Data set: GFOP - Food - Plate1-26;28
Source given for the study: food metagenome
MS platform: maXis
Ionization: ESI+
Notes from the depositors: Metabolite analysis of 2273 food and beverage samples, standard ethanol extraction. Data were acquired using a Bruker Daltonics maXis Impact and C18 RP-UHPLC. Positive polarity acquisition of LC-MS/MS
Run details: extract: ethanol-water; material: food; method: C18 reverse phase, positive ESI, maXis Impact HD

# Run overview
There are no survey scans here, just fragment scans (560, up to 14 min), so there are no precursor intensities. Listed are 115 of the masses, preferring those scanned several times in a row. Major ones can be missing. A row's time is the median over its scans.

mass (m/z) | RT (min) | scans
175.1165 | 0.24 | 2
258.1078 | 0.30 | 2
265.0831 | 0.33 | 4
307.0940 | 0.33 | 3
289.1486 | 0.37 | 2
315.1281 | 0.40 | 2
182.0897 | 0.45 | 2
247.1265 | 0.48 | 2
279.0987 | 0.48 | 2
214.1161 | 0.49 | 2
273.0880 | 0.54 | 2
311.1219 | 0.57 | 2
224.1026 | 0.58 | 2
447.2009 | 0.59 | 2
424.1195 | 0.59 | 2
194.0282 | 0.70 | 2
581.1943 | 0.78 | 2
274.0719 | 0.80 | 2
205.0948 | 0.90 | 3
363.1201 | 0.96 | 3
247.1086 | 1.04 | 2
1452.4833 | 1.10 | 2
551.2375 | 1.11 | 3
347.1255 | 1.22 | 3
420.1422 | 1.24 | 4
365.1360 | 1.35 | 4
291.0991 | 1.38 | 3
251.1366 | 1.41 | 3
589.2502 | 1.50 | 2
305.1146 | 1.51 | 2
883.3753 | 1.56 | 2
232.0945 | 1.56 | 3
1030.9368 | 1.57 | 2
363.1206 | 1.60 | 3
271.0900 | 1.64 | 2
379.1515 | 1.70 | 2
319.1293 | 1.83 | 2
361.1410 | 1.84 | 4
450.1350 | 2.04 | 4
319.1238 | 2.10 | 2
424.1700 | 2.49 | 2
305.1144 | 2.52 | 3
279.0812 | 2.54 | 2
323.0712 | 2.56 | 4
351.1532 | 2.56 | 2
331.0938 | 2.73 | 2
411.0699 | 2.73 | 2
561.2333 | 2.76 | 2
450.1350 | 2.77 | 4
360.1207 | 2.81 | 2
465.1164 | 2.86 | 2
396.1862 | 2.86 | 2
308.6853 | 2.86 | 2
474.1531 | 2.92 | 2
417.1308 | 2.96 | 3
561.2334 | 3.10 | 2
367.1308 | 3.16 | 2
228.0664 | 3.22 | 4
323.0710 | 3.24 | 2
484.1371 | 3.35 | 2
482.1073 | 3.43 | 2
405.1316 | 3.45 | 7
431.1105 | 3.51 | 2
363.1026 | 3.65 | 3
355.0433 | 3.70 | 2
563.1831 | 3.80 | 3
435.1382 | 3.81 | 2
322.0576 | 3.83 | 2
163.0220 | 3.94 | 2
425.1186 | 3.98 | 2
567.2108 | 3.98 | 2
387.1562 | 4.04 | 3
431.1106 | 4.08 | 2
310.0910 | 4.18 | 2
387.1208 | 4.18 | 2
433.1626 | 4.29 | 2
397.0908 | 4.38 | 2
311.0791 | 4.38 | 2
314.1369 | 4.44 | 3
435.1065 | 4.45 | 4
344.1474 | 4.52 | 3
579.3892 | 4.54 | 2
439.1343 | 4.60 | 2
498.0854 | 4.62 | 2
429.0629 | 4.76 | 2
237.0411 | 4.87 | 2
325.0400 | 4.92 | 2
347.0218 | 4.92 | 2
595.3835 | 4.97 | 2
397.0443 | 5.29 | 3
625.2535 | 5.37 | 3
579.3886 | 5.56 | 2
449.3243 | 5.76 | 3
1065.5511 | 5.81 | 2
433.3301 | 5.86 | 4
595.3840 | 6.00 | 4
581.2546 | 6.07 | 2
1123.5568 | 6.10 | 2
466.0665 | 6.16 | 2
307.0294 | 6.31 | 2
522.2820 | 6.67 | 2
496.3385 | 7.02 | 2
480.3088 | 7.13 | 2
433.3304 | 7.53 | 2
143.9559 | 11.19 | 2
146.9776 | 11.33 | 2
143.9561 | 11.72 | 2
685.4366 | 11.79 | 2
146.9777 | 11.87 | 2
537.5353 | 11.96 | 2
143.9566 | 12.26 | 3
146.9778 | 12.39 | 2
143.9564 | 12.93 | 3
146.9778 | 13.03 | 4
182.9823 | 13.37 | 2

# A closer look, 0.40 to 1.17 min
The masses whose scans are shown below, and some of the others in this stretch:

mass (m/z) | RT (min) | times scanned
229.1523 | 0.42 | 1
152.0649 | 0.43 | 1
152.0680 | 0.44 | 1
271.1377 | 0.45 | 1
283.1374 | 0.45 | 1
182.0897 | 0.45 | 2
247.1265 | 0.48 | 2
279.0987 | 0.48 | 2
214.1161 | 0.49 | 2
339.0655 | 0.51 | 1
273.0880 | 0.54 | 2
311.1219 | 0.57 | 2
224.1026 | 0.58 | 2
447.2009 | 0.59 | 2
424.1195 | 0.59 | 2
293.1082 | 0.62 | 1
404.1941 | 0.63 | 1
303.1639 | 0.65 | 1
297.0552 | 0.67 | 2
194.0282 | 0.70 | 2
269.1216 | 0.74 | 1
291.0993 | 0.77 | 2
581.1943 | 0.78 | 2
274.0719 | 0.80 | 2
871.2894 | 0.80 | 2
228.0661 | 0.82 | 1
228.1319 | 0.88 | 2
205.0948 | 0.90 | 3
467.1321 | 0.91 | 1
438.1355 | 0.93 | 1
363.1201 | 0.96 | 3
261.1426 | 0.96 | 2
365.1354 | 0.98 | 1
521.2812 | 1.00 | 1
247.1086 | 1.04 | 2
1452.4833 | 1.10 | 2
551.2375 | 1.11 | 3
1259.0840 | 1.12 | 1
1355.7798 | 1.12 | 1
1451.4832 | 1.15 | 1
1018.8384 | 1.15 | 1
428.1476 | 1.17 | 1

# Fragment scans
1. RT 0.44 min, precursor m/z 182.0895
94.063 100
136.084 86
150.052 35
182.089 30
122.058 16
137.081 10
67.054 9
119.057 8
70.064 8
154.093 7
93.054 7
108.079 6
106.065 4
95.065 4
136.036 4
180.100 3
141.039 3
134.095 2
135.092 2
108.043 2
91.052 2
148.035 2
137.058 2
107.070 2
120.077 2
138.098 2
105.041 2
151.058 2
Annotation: Neutral losses: CH2O2 to 136.084.

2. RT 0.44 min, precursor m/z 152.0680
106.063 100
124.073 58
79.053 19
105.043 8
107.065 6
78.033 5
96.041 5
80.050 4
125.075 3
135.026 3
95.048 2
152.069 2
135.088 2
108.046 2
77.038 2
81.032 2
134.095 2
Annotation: Neutral losses: CO to 124.073, CH2O2 to 106.063. Low-mass fragments fit 79.053 C6H7+, 78.033 C5H4N+.

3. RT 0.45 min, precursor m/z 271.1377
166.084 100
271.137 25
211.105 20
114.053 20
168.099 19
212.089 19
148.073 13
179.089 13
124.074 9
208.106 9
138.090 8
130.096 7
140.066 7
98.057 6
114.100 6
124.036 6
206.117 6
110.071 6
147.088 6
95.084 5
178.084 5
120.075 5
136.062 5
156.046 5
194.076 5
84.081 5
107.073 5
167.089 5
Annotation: Ion formula probably C11H19N4O4+.
Fragment ions: m/z 271.137 precursor; m/z 212.089 C8H12N4O3+•; m/z 166.084 C7H10N4O+•; m/z 147.088 C4H11N4O2+; m/z 110.071 C5H8N3+; m/z 84.081 C5H10N+
Candidates for C11H18N4O4 [M+H]+, with the chance of each: 12% NC(N)=NCCCC(C(=O)O)N1C(=O)CCCC1=O; 88% something else

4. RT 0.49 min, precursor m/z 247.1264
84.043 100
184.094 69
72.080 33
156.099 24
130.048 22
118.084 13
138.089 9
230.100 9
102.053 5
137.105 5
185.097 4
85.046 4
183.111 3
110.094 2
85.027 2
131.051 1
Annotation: Ion formula C10H19N2O5+; adduct and structure open. This scan alone may not settle the call.

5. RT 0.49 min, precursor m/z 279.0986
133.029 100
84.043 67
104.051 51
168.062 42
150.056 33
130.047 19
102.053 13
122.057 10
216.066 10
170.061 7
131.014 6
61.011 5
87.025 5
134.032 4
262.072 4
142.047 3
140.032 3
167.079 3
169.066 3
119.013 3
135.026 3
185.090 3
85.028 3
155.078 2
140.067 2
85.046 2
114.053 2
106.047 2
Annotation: Ion formula C10H19N2O5S+; adduct and structure open. This scan alone may not settle the call.

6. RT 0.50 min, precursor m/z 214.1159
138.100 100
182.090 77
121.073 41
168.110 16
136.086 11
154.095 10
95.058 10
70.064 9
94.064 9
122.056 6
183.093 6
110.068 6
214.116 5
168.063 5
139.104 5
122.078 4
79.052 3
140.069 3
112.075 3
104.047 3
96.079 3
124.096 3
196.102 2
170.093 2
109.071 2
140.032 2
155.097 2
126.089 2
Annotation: Likely formula C9H15N3O3 ([M+H]+, ion C9H16N3O3+).

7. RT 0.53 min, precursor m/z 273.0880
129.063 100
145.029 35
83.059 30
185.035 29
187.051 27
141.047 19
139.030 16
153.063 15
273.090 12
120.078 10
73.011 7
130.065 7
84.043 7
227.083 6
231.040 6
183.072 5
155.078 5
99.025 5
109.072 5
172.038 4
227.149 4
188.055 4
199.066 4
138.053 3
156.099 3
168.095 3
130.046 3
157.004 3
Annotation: Neutral losses: C5H8O4 to 141.047. Low-mass fragments fit 84.043 C4H6NO+.

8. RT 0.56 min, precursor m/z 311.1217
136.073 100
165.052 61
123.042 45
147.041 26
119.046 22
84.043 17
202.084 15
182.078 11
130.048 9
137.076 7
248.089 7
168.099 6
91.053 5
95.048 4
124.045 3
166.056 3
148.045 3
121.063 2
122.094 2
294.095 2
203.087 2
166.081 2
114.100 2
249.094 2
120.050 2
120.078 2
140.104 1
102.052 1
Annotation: Ion formula probably C14H19N2O6+. Another ion of the same compound would help confirm this.

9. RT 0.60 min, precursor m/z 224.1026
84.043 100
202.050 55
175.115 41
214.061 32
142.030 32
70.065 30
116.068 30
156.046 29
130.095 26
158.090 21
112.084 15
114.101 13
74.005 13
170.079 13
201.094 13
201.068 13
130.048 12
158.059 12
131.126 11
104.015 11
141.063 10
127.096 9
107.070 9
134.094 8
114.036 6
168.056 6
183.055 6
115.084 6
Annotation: Low-mass fragments fit 70.065 C4H8N+. Commonly read as 70.065 (proline immonium), though other structures fit.

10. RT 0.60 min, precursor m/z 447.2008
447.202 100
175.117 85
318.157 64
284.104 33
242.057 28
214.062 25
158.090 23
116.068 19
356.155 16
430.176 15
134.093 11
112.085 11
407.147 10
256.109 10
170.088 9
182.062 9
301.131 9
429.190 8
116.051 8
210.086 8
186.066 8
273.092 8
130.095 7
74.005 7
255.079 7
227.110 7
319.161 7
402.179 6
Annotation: Neutral losses: NH3 to 430.176.

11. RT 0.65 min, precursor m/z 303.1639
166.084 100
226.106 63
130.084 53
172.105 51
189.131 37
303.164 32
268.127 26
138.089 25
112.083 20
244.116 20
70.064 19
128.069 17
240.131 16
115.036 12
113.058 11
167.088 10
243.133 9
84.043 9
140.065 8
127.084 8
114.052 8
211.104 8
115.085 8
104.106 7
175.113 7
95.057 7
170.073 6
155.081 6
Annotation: Ion formula probably C12H23N4O5+.
Fragment ions: m/z 303.164 precursor; m/z 268.127 C12H18N3O4+; m/z 243.133 C11H19N2O4+; m/z 211.104 C5H15N4O5+; m/z 155.081 C7H11N2O2+; m/z 138.089 C6H10N4+•; m/z 104.106 C5H14NO+; m/z 70.064 C4H8N+

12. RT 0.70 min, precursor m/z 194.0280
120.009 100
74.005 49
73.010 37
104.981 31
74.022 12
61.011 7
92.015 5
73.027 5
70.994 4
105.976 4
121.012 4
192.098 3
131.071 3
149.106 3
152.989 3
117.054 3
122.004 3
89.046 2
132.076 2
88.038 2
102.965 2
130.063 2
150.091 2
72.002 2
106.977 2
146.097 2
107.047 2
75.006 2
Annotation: Ion formula probably C6H12NO2S2+. This spectrum alone may not be enough to confirm it. Some main peaks are unassigned, so the spectrum may be mixed.

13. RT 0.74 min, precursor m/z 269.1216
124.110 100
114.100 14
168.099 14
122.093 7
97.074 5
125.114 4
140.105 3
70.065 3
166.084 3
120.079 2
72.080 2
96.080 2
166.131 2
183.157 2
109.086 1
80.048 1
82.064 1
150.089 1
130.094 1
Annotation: Ion formula probably C11H17N4O4+. This scan alone may not settle the call. Some main peaks are unassigned, so the spectrum may be mixed.

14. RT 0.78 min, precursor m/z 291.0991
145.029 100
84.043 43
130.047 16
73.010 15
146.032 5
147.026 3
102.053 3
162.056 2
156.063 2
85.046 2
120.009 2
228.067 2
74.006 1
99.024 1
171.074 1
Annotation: Ion formula C11H19N2O5S+; adduct and structure open. This scan alone may not settle the call.

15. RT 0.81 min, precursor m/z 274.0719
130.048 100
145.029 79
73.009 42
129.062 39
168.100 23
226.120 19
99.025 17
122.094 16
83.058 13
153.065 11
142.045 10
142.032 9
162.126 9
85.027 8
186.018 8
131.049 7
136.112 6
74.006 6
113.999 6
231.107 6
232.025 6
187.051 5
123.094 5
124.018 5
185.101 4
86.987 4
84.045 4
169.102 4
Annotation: Low-mass fragments fit 136.112 C9H14N+, 85.027 C4H5O2+.

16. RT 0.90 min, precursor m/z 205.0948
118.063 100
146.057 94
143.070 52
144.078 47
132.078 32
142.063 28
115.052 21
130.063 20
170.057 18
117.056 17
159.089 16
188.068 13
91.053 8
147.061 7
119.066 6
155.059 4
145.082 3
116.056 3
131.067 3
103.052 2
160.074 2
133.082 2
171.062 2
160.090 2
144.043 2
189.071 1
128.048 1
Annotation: Ion formula probably C11H13N2O2+. This scan alone may not settle the call. Some main peaks are unassigned, so the spectrum may be mixed.

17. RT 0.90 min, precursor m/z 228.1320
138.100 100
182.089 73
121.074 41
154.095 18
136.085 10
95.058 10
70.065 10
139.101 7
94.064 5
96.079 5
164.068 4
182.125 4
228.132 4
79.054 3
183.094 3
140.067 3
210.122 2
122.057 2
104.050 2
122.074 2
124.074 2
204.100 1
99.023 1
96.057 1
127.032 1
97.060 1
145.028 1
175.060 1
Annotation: Ion formula probably C10H18N3O3+. This scan alone may not settle the call.

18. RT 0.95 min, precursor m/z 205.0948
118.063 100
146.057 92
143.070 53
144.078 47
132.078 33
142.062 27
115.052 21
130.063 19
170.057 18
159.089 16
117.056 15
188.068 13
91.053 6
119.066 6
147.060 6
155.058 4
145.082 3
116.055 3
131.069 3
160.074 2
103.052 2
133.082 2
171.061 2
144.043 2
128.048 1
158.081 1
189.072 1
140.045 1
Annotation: Ion formula probably C11H13N2O2+. This scan alone may not settle the call. Some main peaks are unassigned, so the spectrum may be mixed.

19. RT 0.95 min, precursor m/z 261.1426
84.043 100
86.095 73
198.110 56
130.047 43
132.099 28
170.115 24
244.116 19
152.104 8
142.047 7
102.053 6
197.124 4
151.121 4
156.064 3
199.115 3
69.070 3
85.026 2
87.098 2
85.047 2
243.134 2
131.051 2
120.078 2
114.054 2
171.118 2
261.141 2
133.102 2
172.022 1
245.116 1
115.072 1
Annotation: Ion formula C11H21N2O5+; adduct and structure open. This scan alone may not settle the call.

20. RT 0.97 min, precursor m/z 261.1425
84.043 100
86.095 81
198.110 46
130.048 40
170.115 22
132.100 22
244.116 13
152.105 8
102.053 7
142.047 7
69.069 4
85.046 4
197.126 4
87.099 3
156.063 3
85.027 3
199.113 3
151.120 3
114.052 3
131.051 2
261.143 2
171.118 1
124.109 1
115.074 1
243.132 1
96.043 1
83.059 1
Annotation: Ion formula C11H21N2O5+; adduct and structure open. This scan alone may not settle the call.

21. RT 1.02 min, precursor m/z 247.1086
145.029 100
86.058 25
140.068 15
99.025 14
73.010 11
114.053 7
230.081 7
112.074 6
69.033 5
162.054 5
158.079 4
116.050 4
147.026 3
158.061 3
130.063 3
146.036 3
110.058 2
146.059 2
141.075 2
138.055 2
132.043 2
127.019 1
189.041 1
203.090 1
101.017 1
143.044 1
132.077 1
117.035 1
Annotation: Ion formula probably C10H19N2O3S+. This scan alone may not settle the call. Some main peaks are unassigned, so the spectrum may be mixed.

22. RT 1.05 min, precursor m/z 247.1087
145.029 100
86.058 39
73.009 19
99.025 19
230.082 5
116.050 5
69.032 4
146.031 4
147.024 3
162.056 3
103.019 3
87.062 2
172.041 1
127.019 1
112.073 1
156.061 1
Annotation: Ion formula probably C10H19N2O3S+. This scan alone may not settle the call. Some main peaks are unassigned, so the spectrum may be mixed.

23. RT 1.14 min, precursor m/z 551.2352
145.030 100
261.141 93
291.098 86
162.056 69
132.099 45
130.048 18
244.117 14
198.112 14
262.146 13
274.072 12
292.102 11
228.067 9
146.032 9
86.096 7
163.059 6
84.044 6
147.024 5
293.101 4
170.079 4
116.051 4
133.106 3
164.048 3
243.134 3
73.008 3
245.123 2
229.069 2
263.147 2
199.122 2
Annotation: Low-mass fragments fit 86.096 C5H12N+, 84.044 C4H6NO+.

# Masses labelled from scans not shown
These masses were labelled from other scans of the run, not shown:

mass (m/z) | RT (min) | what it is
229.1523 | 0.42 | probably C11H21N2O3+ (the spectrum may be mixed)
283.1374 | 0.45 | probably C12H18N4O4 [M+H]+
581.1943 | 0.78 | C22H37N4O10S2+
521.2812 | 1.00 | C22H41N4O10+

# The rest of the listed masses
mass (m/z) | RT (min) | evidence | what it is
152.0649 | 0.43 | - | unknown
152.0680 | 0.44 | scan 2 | unknown
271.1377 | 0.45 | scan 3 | tentatively C11H19N4O4+
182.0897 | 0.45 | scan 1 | unknown
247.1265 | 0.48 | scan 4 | probably C10H19N2O5+
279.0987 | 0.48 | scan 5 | probably C10H19N2O5S+
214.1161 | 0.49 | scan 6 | probably C9H15N3O3 [M+H]+
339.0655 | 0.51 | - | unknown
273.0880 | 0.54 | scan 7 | unknown
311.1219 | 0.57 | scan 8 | tentatively C14H19N2O6+
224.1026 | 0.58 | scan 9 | unknown
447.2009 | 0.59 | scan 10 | unknown
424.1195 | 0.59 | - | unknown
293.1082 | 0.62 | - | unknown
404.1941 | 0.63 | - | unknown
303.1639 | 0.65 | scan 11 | tentatively C12H23N4O5+
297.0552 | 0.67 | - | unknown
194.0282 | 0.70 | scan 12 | tentatively C6H12NO2S2+ (the spectrum may be mixed)
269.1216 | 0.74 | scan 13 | tentatively C11H17N4O4+ (the spectrum may be mixed)
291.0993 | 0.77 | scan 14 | probably C11H19N2O5S+
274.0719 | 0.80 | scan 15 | unknown
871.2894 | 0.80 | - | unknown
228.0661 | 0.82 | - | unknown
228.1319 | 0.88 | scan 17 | tentatively C10H18N3O3+
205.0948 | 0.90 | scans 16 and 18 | tentatively C11H13N2O2+ (the spectrum may be mixed)
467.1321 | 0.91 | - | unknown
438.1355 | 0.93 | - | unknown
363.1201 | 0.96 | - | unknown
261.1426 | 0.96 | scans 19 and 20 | probably C11H21N2O5+
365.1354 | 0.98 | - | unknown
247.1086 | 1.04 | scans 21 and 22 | tentatively C10H19N2O3S+ (the spectrum may be mixed)
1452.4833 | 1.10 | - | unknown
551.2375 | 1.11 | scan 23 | unknown
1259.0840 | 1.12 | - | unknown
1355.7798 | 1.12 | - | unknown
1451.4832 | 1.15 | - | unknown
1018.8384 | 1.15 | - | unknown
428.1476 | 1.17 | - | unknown